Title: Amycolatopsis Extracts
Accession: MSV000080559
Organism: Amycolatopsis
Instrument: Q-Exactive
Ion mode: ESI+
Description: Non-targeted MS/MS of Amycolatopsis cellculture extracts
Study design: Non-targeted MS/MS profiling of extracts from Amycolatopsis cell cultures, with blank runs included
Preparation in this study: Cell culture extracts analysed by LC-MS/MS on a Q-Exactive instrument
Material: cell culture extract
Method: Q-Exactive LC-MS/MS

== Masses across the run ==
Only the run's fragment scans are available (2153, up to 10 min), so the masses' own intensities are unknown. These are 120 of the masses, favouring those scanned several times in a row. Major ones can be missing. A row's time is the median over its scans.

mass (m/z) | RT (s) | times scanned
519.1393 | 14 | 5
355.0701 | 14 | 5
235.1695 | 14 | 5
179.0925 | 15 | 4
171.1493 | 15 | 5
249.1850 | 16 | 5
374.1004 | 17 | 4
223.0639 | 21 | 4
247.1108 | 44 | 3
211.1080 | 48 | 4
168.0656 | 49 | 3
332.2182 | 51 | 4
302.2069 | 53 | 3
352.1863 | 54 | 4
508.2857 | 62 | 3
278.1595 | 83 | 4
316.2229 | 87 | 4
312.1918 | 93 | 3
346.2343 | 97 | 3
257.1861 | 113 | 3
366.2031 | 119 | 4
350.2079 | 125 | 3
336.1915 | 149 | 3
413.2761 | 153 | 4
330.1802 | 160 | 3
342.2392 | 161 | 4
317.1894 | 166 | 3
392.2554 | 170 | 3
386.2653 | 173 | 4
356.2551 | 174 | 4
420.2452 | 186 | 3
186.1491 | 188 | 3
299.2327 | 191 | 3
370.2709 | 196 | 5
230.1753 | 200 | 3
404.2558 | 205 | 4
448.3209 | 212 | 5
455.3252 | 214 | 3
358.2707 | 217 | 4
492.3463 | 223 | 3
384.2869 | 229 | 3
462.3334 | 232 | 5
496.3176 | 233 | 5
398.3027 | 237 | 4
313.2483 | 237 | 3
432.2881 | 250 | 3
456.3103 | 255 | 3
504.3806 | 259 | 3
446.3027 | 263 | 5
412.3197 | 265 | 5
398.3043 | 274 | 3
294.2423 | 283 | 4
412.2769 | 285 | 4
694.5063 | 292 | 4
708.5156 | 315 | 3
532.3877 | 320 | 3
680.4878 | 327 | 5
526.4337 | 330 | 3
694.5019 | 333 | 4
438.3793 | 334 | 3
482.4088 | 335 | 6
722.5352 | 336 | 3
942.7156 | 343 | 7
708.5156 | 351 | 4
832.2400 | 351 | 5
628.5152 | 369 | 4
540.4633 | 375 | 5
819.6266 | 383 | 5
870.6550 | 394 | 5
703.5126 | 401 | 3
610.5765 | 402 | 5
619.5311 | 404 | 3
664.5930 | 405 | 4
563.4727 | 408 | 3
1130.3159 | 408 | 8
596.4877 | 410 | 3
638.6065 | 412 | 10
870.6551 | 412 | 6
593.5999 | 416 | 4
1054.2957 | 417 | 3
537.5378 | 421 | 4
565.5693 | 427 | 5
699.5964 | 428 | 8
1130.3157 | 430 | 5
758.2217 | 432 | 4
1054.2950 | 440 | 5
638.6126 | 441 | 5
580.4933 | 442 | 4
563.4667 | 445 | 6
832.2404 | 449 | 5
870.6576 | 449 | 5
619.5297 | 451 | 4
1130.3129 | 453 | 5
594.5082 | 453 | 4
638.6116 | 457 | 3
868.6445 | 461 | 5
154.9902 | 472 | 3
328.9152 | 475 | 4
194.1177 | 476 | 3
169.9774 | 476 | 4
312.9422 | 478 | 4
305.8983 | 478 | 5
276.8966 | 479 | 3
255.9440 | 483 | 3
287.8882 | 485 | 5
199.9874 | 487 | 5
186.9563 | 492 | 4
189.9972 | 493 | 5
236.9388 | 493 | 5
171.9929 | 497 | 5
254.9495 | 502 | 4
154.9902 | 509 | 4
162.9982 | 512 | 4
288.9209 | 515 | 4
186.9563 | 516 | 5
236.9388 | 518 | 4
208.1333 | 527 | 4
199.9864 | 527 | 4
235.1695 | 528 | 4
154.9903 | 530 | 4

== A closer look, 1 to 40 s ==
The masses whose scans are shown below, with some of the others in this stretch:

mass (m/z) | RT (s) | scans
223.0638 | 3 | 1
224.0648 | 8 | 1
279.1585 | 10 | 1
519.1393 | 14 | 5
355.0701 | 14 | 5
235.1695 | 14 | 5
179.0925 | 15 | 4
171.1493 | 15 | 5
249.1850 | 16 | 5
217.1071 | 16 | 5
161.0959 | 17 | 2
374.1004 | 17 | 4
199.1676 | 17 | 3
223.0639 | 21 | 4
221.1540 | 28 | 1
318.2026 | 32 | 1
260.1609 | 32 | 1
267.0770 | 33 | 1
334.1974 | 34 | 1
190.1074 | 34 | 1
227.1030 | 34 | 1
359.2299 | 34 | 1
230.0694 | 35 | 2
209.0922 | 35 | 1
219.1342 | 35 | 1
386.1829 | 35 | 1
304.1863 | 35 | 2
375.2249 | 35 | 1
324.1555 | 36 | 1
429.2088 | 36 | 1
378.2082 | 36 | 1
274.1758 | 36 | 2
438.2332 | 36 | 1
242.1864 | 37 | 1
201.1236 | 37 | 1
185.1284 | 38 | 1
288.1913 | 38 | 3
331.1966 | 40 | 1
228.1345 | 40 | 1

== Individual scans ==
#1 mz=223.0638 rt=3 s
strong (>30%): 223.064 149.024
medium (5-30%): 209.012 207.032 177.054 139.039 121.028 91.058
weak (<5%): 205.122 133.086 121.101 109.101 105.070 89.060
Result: Likely calcium adduct ion: CaC10H15O3+. (p = 0.57)

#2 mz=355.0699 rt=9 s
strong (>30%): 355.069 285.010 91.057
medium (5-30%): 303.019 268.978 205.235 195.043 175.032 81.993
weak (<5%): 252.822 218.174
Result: Likely siloxane background ion. (p = 0.95)

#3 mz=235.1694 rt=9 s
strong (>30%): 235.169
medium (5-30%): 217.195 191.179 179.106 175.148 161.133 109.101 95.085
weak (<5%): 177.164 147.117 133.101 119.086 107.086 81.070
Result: C15H23O2+; most likely C15H22O2 as [M+H]+. No structure assigned. (p = 0.94).
Chance of each structure for C15H22O2 [M+H]+: 3,5-Ditert-butyl-4-hydroxybenzaldehyde, CC(C)(C)c1cc(C=O)cc(C(C)(C)C)c1O, p=0.47 | 3,5-Di-tert-butylsalicylaldehyde, CC(C)(C)c1cc(C=O)c(O)c(C(C)(C)C)c1, p=0.07 | none of these, p=0.46
Annotated peaks: 235.169 precursor | 191.179 C14H23+ loss of CO2 | 179.106 C11H15O2+ loss of C4H8 | 177.164 C13H21+ loss of C2H2O2 | 175.148 C13H19+ loss of C2H4O2 | 161.133 C12H17+ loss of C3H6O2 | 147.117 C11H15+ loss of C4H8O2 | 133.101 C10H13+ loss of C5H10O2 | 119.086 C9H11+ loss of C6H12O2 | 109.101 C8H13+ loss of C7H10O2 | 107.086 C8H11+ loss of C7H12O2 | 95.085 C7H11+ loss of C8H12O2 | 81.070 C6H9+ loss of C9H14O2

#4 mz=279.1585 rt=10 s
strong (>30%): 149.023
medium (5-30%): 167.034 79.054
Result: [M+H]+ of C16H22O4; best candidate, uncertain: Dibutyl terephthalate, CCCCOC(=O)c1ccc(C(=O)OCCCC)cc1. (p = 0.52). Class: Benzene and substituted derivatives.
Chance of each structure for C16H22O4 [M+H]+: Dibutyl terephthalate, CCCCOC(=O)c1ccc(C(=O)OCCCC)cc1, p=0.52 | bis(2-methylpropyl) benzene-1,4-dicarboxylate, CC(C)COC(=O)c1ccc(C(=O)OCC(C)C)cc1, p=0.09 | none of these, p=0.39
Annotated peaks: 167.034 C8H7O4+ loss of C8H16 | 149.023 C8H5O3+ loss of C8H18O | 79.054 C6H7+

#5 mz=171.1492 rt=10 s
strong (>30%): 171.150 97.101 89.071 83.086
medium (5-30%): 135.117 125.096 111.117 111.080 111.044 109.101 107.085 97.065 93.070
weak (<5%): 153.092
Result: C9H19N2O+; most likely C9H18N2O as [M+H]+. No structure assigned. (p = 0.88).
Chance of each structure for C9H18N2O [M+H]+: 3-Cyclohexyl-1,1-dimethylurea, CN(C)C(=O)NC1CCCCC1, p=0.24 | 1-Cyclohexyl-3-ethylurea, CCNC(=O)NC1CCCCC1, p=0.05 | none of these, p=0.71
Annotated peaks: 171.150 precursor | 125.096 C8H13O+ loss of CH6N2 | 111.117 C8H15+ loss of CH4N2O | 111.080 C7H11O+ loss of C2H8N2 | 109.101 C8H13+ loss of CH6N2O | 107.085 C8H11+ | 97.101 C7H13+ loss of C2H6N2O | 97.065 C6H9O+ loss of C3H10N2 | 93.070 C7H9+ | 89.071 C3H9N2O+ loss of C6H10 | 83.086 C6H11+ loss of C3H8N2O

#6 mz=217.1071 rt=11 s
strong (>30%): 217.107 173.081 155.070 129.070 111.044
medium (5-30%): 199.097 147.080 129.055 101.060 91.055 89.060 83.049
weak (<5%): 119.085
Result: [M+H]+ of C10H16O5; a weak lead is Lactone G (AA-DEG), O=C1CCCCC(=O)OCCOCCO1 or something close to it. (p = 0.60).
Chance of each structure for C10H16O5 [M+H]+: Lactone G (AA-DEG), O=C1CCCCC(=O)OCCOCCO1, p=0.38 | none of these, p=0.62
Annotated peaks: 217.107 precursor | 199.097 C10H15O4+ loss of H2O | 173.081 C8H13O4+ loss of C2H4O | 155.070 C8H11O3+ loss of C2H6O2 | 129.055 C6H9O3+ loss of C4H8O2 | 119.085 C9H11+ | 111.044 C6H7O2+ loss of C4H10O3 | 101.060 C5H9O2+ loss of C5H8O3 | 91.055 C7H7+ | 89.060 C4H9O2+ loss of C6H8O3 | 83.049 C5H7O+ loss of C5H10O4

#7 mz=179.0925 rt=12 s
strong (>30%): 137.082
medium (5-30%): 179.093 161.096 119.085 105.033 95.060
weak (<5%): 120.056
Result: C8H11N4O+; most likely C8H10N4O as [M+H]+. No structure assigned. (p = 0.89).
Annotated peaks: 179.093 precursor | 137.082 C6H9N4+ loss of C2H2O | 120.056 C6H6N3+ loss of C2H5NO | 95.060 C5H7N2+ loss of C3H4N2O

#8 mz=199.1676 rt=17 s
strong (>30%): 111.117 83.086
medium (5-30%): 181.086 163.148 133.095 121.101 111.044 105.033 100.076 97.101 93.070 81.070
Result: Fragments with one fitting formula: 111.117 C8H15+, 97.101 C7H13+, 83.086 C6H11+. No formula scored well. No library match.

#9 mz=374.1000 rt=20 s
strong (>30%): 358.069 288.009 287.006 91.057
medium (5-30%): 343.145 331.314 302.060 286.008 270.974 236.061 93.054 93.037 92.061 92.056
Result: Fragments with one fitting formula: 93.054 C3H9O3+. Ranked ion formulas (unconfirmed): C18H20N3O2S2+, score 0.26. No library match.

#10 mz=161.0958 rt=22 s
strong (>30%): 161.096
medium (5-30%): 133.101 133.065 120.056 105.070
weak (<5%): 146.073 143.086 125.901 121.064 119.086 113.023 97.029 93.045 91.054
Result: Composition C11H13O+; not identified further. (p = 1.00).
Annotated peaks: 161.096 precursor | 146.073 C10H10O+• | 143.086 C11H11+ loss of H2O | 133.101 C10H13+ loss of CO | 133.065 C9H9O+ loss of C2H4 | 121.064 C8H9O+ loss of C3H4 | 119.086 C9H11+ loss of C2H2O | 105.070 C8H9+ loss of C3H4O | 91.054 C7H7+ loss of C4H6O

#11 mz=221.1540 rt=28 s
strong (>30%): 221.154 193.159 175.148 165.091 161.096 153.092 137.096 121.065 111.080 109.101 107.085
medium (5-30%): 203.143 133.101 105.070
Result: Composition C14H21O2+; not identified further. (p = 1.00).
Annotated peaks: 221.154 precursor | 203.143 C14H19O+ loss of H2O | 193.159 C13H21O+ loss of CO | 175.148 C13H19+ loss of CH2O2 | 165.091 C10H13O2+ loss of C4H8 | 161.096 C11H13O+ loss of C3H8O | 153.092 C9H13O2+ loss of C5H8 | 137.096 C9H13O+ loss of C5H8O | 133.101 C10H13+ loss of C4H8O2 | 121.065 C8H9O+ loss of C6H12O | 111.080 C7H11O+ loss of C7H10O | 109.101 C8H13+ loss of C6H8O2 | 107.085 C8H11+ loss of C6H10O2 | 105.070 C8H9+ loss of C6H12O2

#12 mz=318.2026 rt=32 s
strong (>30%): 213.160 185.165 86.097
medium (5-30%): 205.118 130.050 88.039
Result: [M+H]+ of C14H27N3O5; a weak lead is Ile-Ser-Val, CCC(C)C(N)C(=O)NC(CO)C(=O)NC(C(=O)O)C(C)C or something close to it. (p = 0.51). Class: Polypeptides.
Annotated peaks: 213.160 C11H21N2O2+ loss of C3H7NO3 | 205.118 C8H17N2O4+ loss of C6H11NO | 185.165 C10H21N2O+ loss of C4H7NO4 | 130.050 C5H8NO3+ loss of C9H20N2O2 | 88.039 C3H6NO2+ | 86.097 C5H12N+

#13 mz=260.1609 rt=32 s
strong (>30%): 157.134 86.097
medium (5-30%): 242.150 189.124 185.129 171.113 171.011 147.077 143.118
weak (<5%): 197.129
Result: C11H22N3O4+; most likely C11H21N3O4 as [M+H]+. No structure assigned. (p = 0.97).
Annotated peaks: 242.150 C11H20N3O3+ loss of H2O | 197.129 C10H17N2O2+ loss of CH5NO2 | 189.124 C8H17N2O3+ loss of C3H5NO | 185.129 C9H17N2O2+ loss of C2H5NO2 | 171.113 C8H15N2O2+ loss of C3H7NO2 | 157.134 C8H17N2O+ loss of C3H5NO3 | 147.077 C5H11N2O3+ loss of C6H11NO | 143.118 C7H15N2O+ loss of C4H7NO3 | 86.097 C5H12N+ loss of C6H10N2O4

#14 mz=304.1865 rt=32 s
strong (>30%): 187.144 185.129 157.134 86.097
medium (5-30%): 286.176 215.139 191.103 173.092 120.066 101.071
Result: C13H26N3O5+; most likely C13H25N3O5 as [M+H]+. No structure assigned. (p = 1.00). Class: Polypeptides.
Chance of each structure for C13H25N3O5 [M+H]+: Leu-Ala-Thr, CC(C)CC(N)C(=O)NC(C)C(=O)NC(C(=O)O)C(C)O, p=0.11 | none of these, p=0.89
Annotated peaks: 286.176 C13H24N3O4+ loss of H2O | 215.139 C10H19N2O3+ loss of C3H7NO2 | 191.103 C7H15N2O4+ loss of C6H11NO | 187.144 C9H19N2O2+ loss of C4H7NO3 | 185.129 C9H17N2O2+ loss of C4H9NO3 | 173.092 C7H13N2O3+ loss of C6H13NO2 | 157.134 C8H17N2O+ loss of C5H9NO4 | 120.066 C4H10NO3+ loss of C9H16N2O2 | 101.071 C4H9N2O+ | 86.097 C5H12N+

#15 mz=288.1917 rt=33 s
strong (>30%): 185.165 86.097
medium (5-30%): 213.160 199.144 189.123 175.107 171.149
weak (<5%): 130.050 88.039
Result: C13H26N3O4+; most likely C13H25N3O4 as [M+H]+. No structure assigned. (p = 0.97). Class: Polypeptides.
Annotated peaks: 213.160 C11H21N2O2+ loss of C2H5NO2 | 199.144 C10H19N2O2+ loss of C3H7NO2 | 189.123 C8H17N2O3+ loss of C5H9NO | 185.165 C10H21N2O+ loss of C3H5NO3 | 175.107 C7H15N2O3+ loss of C6H11NO | 171.149 C9H19N2O+ loss of C4H7NO3 | 130.050 C5H8NO3+ loss of C8H18N2O | 88.039 C3H6NO2+ | 86.097 C5H12N+

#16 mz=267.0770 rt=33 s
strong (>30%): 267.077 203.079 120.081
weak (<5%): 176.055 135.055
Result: Best ion formula, uncertain: C10H16N2NaO3S+. (p = 0.71).
Chance of each structure for C10H16N2O3S [M+Na]+: Cyclo(L-Pro-OMet), C[S+]([O-])CCC1NC(=O)C2CCCN2C1=O, p=0.45 | none of these, p=0.55
Annotated peaks: 267.077 precursor | 203.079 C9H12N2NaO2+ loss of CH4OS | 135.055 C7H7N2O+ | 120.081 C8H10N+ loss of C2H6NNaO3S

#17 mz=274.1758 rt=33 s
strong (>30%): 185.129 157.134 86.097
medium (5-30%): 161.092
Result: C12H24N3O4+; most likely C12H23N3O4 as [M+H]+. No structure assigned. (p = 1.00). Class: Polypeptides.
Chance of each structure for C12H23N3O4 [M+H]+: Ile-Ala-Ala, CCC(C)C(N)C(=O)NC(C)C(=O)NC(C)C(=O)O, p=0.13 | Leu-Ala-Ala, CC(C)CC(N)C(=O)NC(C)C(=O)NC(C)C(=O)O, p=0.07 | Ala-Ile-Ala, CCC(C)C(NC(=O)C(C)N)C(=O)NC(C)C(=O)O, p=0.05 | Ala-Leu-Ala, CC(C)CC(NC(=O)C(C)N)C(=O)NC(C)C(=O)O, p=0.03 | none of these, p=0.72
Annotated peaks: 185.129 C9H17N2O2+ loss of C3H7NO2 | 161.092 C6H13N2O3+ loss of C6H11NO | 157.134 C8H17N2O+ loss of C4H7NO3 | 86.097 C5H12N+ loss of C7H12N2O4

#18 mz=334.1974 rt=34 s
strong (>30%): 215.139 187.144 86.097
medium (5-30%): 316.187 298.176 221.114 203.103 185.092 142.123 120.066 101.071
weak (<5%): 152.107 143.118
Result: [M+H]+ of C14H27N3O6; a weak lead is Thr-Thr-Ile, CCC(C)C(NC(=O)C(NC(=O)C(N)C(C)O)C(C)O)C(=O)O or something close to it. (p = 0.51).
Annotated peaks: 316.187 C14H26N3O5+ loss of H2O | 298.176 C14H24N3O4+ loss of 2 H2O | 221.114 C8H17N2O5+ loss of C6H11NO | 215.139 C10H19N2O3+ loss of C4H9NO3 | 203.103 C8H15N2O4+ loss of C6H13NO2 | 187.144 C9H19N2O2+ loss of C5H9NO4 | 185.092 C8H13N2O3+ loss of C6H15NO3 | 152.107 C9H14NO+ loss of C5H14N2O5 | 143.118 C7H15N2O+ loss of C7H13NO5 | 142.123 C8H16NO+ loss of C6H12N2O5 | 120.066 C4H10NO3+ | 101.071 C4H9N2O+ | 86.097 C5H12N+

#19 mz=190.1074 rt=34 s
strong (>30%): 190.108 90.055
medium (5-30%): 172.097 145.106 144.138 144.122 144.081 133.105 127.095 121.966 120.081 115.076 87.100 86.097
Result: Composition C8H16NO4+; not identified further. (p = 1.00). Class: Carboxylic acids and derivatives.
Annotated peaks: 190.108 precursor | 172.097 C8H14NO3+ loss of H2O | 115.076 C6H11O2+ loss of C2H5NO2 | 90.055 C3H8NO2+ loss of C5H8O2 | 86.097 C5H12N+ loss of C3H4O4

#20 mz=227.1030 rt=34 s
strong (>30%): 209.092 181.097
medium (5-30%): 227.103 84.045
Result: [M+H]+ of C10H14N2O4; a weak lead is PyroGlu-Pro, O=C1CCC(C(=O)N2CCCC2C(=O)O)N1 or something close to it. (p = 0.50). Class: Carboxylic acids and derivatives.
Annotated peaks: 227.103 precursor | 209.092 C10H13N2O3+ loss of H2O | 181.097 C9H13N2O2+ loss of CH2O2 | 84.045 C4H6NO+ loss of C6H9NO3

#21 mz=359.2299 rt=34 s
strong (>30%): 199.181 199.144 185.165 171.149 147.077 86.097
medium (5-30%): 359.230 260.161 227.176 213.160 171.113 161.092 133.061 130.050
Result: C16H31N4O5+; most likely C16H30N4O5 as [M+H]+. No structure assigned. (p = 0.92).
Annotated peaks: 359.230 precursor | 260.161 C11H22N3O4+ loss of C5H9NO | 227.176 C12H23N2O2+ loss of C4H8N2O3 | 213.160 C11H21N2O2+ loss of C5H10N2O3 | 199.181 C11H23N2O+ loss of C5H8N2O4 | 199.144 C10H19N2O2+ loss of C6H12N2O3 | 185.165 C10H21N2O+ loss of C6H10N2O4 | 171.149 C9H19N2O+ loss of C7H12N2O4 | 171.113 C8H15N2O2+ loss of C8H16N2O3 | 161.092 C6H13N2O3+ loss of C10H18N2O2 | 147.077 C5H11N2O3+ | 133.061 C4H9N2O3+ | 130.050 C5H8NO3+ | 86.097 C5H12N+

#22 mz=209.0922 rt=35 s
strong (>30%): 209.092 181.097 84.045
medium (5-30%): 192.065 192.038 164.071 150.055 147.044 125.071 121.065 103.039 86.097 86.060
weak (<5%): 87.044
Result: Composition C10H13N2O3+; not identified further. (p = 1.00).
Annotated peaks: 209.092 precursor | 192.065 C10H10NO3+ loss of NH3 | 181.097 C9H13N2O2+ loss of CO | 164.071 C9H10NO2+ loss of CH3NO | 150.055 C8H8NO2+ loss of C2H5NO | 147.044 C9H7O2+ loss of CH6N2O | 125.071 C6H9N2O+ loss of C4H4O2 | 121.065 C8H9O+ loss of C2H4N2O2 | 103.039 C4H7O3+ loss of C6H6N2 | 87.044 C4H7O2+ loss of C6H6N2O | 86.060 C4H8NO+ loss of C6H5NO2 | 84.045 C4H6NO+ loss of C6H7NO2

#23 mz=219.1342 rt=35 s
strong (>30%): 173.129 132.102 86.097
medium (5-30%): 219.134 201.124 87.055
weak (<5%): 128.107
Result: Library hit: Serylleucine; C9H18N2O4; [M+H]+; CC(C)CC(NC(=O)C(N)CO)C(=O)O. No standard was run, so an isomer is possible. (Organic acids and derivatives / Carboxylic acids and derivatives).
Annotated peaks: 219.134 precursor | 201.124 C9H17N2O3+ loss of H2O | 173.129 C8H17N2O2+ loss of CH2O2 | 132.102 C6H14NO2+ loss of C3H5NO2 | 87.055 C3H7N2O+ loss of C6H12O3 | 86.097 C5H12N+ loss of C4H7NO4

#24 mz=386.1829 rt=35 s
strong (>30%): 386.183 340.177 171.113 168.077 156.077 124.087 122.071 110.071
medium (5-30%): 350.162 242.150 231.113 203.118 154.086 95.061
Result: Best ion formula, uncertain: C19H24N5O4+. (p = 0.83).
Annotated peaks: 386.183 precursor | 350.162 C19H20N5O2+ loss of 2 H2O | 340.177 C18H22N5O2+ loss of CH2O2 | 242.150 C11H20N3O3+ loss of C8H4N2O | 231.113 C13H15N2O2+ loss of C6H9N3O2 | 203.118 C12H15N2O+ loss of C7H9N3O3 | 171.113 C8H15N2O2+ | 168.077 C7H10N3O2+ | 156.077 C6H10N3O2+ | 154.086 C8H12NO2+ | 124.087 C6H10N3+ | 122.071 C6H8N3+ | 110.071 C5H8N3+ | 95.061 C5H7N2+

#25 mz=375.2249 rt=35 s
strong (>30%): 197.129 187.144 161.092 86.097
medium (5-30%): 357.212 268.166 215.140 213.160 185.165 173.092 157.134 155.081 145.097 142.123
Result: C16H31N4O6+; most likely C16H30N4O6 as [M+H]+. No structure assigned. (p = 0.82).
Chance of each structure for C16H30N4O6 [M+H]+: CCC(C)C(N)C(=O)NC(C(=O)NC(C)C(=O)NC(C)C(=O)O)C(C)O (in silico), p=0.05 | CCC(C)C(NC(=O)C(N)C(C)O)C(=O)NC(C)C(=O)NC(C)C(=O)O (in silico), p=0.05 | none of these, p=0.90
Annotated peaks: 357.212 C16H29N4O5+ loss of H2O | 268.166 C13H22N3O3+ loss of C3H9NO3 | 215.140 C10H19N2O3+ loss of C6H12N2O3 | 213.160 C11H21N2O2+ loss of C5H10N2O4 | 197.129 C10H17N2O2+ loss of C6H14N2O4 | 187.144 C9H19N2O2+ loss of C7H12N2O4 | 185.165 C10H21N2O+ loss of C6H10N2O5 | 173.092 C7H13N2O3+ | 161.092 C6H13N2O3+ | 157.134 C8H17N2O+ | 155.081 C7H11N2O2+ | 145.097 C6H13N2O2+ | 142.123 C8H16NO+ | 86.097 C5H12N+

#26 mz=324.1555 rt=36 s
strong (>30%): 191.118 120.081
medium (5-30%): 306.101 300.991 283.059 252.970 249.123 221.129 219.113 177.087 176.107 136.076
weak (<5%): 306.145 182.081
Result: Ranked ion formulas (unconfirmed): C15H22N3O5+, score 0.88. Top candidate: [M+H]+ of C15H21N3O5. If C15H22N3O5+: peaks explained: 306.145 C15H20N3O4+, 249.123 C13H17N2O3+, 221.129 C12H17N2O2+, 219.113 C12H15N2O2+, 191.118 C11H15N2O+, 182.081 C9H12NO3+, 177.087 C6H13N2O4+, 176.107 C11H14NO+, 136.076 C8H10NO+, 120.081 C8H10N+. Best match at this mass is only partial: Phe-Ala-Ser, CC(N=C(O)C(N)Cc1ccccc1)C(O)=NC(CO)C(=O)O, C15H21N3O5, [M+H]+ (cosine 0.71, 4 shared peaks).

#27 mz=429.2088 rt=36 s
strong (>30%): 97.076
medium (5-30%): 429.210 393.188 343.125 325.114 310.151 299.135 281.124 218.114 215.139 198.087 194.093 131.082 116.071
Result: Precursor loses 2 H2O to 393.188. Fragments with one fitting formula: 131.082 C5H11N2O2+, 116.071 C5H10NO2+, 97.076 C5H9N2+. Ranked ion formulas (unconfirmed): C17H29N6O7+, score 0.33. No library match.

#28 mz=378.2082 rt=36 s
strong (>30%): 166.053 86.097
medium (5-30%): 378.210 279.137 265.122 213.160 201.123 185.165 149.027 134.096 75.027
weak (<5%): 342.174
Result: C16H32N3O5S+; most likely C16H31N3O5S as [M+H]+. No structure assigned. (p = 0.86).
Chance of each structure for C16H31N3O5S [M+H]+: CC(C)CC(N)C(=O)NC(C(=O)NC(CCS(C)=O)C(=O)O)C(C)C (in silico), p=0.12 | CCC(C)C(N)C(=O)NC(C(=O)NC(CCS(C)=O)C(=O)O)C(C)C (in silico), p=0.07 | none of these, p=0.81
Annotated peaks: 378.210 precursor | 279.137 C11H23N2O4S+ loss of C5H9NO | 265.122 C10H21N2O4S+ loss of C6H11NO | 213.160 C11H21N2O2+ loss of C5H11NO3S | 201.123 C9H17N2O3+ loss of C7H15NO2S | 185.165 C10H21N2O+ loss of C6H11NO4S | 166.053 C5H12NO3S+ | 149.027 C5H9O3S+ | 134.096 C9H12N+ | 86.097 C5H12N+ | 75.027 C3H7S+

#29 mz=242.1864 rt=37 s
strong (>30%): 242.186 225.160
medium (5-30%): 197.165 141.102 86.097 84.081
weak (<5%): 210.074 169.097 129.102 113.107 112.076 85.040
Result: C12H24N3O2+; most likely C12H23N3O2 as [M+H]+. No structure assigned. (p = 0.74).
Chance of each structure for C12H23N3O2 [M+H]+: 3-(4-aminobutyl)-6-(2-methylpropyl)piperazine-2,5-dione, CC(C)CC1NC(=O)C(CCCCN)NC1=O, p=0.40 | 3-(4-aminobutyl)-6-[(2S)-butan-2-yl]piperazine-2,5-dione, CCC(C)C1NC(=O)C(CCCCN)NC1=O (in silico), p=0.10 | none of these, p=0.50
Annotated peaks: 242.186 precursor | 225.160 C12H21N2O2+ loss of NH3 | 197.165 C11H21N2O+ loss of CH3NO | 169.097 C8H13N2O2+ loss of C4H11N | 141.102 C7H13N2O+ loss of C5H11NO | 129.102 C6H13N2O+ loss of C6H11NO | 113.107 C6H13N2+ loss of C6H11NO2 | 112.076 C6H10NO+ loss of C6H14N2O | 86.097 C5H12N+ loss of C7H12N2O2 | 85.040 C3H5N2O+ loss of C9H19NO | 84.081 C5H10N+ loss of C7H14N2O2

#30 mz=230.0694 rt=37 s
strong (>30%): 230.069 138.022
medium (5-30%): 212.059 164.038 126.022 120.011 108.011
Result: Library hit: TES; C6H15NO6S; [M+H]+; O=S(=O)(O)CCNC(CO)(CO)CO. Class: Organic sulfonic acids and derivatives.
Annotated peaks: 230.069 precursor | 212.059 C6H14NO5S+ loss of H2O | 164.038 C5H10NO3S+ | 138.022 C3H8NO3S+ loss of C3H8O3 | 126.022 C2H8NO3S+ loss of C4H8O3 | 120.011 C3H6NO2S+ | 108.011 C2H6NO2S+ loss of C4H10O4

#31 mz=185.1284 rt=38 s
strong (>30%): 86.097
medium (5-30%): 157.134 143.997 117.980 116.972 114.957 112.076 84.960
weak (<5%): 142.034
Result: C9H17N2O2+; most likely C9H16N2O2 as [M+H]+. No structure assigned. This scan alone may not settle the call. (p = 0.78).
Annotated peaks: 157.134 C8H17N2O+ loss of CO | 112.076 C6H10NO+ loss of C3H7NO | 86.097 C5H12N+ loss of C4H5NO2

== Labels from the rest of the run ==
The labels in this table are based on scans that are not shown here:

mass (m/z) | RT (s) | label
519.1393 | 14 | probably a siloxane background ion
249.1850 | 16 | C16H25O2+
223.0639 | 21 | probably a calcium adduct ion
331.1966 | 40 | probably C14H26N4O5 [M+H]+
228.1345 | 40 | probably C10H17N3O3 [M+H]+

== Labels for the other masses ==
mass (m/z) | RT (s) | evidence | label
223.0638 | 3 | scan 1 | probably a calcium adduct ion
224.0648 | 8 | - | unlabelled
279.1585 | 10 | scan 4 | tentatively Dibutyl terephthalate, C16H22O4 [M+H]+, usually a lab contaminant
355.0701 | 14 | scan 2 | probably a siloxane background ion
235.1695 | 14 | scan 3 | probably C15H22O2 [M+H]+
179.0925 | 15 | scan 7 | probably C8H10N4O [M+H]+
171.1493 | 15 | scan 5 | probably C9H18N2O [M+H]+
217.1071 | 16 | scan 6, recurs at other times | tentatively Lactone G (AA-DEG) or an isomer, C10H16O5 [M+H]+, usually a lab contaminant (perhaps background, or a peak's tail)
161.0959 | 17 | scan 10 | C11H13O+
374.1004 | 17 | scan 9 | unlabelled
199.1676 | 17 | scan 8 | unlabelled
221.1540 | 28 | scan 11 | C14H21O2+
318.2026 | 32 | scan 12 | tentatively Ile-Ser-Val or an isomer, C14H27N3O5 [M+H]+
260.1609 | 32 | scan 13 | probably C11H21N3O4 [M+H]+
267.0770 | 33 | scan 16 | tentatively C10H16N2NaO3S+
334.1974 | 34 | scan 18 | tentatively Thr-Thr-Ile or an isomer, C14H27N3O6 [M+H]+
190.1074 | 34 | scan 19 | C8H16NO4+
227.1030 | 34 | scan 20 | tentatively PyroGlu-Pro or an isomer, C10H14N2O4 [M+H]+
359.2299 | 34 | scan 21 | probably C16H30N4O5 [M+H]+
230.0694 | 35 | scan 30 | putatively TES, C6H15NO6S [M+H]+, usually a lab contaminant
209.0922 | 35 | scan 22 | C10H13N2O3+
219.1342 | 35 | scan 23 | putatively Serylleucine or an isomer, C9H18N2O4 [M+H]+
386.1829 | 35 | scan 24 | tentatively C19H24N5O4+
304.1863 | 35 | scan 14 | probably C13H25N3O5 [M+H]+
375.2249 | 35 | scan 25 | probably C16H30N4O6 [M+H]+
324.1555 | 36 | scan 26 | unlabelled
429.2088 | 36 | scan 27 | unlabelled
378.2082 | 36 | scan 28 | probably C16H31N3O5S [M+H]+
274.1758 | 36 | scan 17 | probably C12H23N3O4 [M+H]+
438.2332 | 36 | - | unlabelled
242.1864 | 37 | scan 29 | probably C12H23N3O2 [M+H]+
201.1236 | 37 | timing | probably [M+H-H2O]+ of the molecule that gives 219.1342 (putatively Serylleucine or an isomer)
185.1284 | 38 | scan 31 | probably C9H16N2O2 [M+H]+
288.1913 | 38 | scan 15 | probably C13H25N3O4 [M+H]+

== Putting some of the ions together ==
- At 35 s, 2 masses probably come from one molecule, putatively Serylleucine or an isomer (C9H18N2O4): 219.1342 [M+H]+ and 201.1236 [M+H-H2O]+.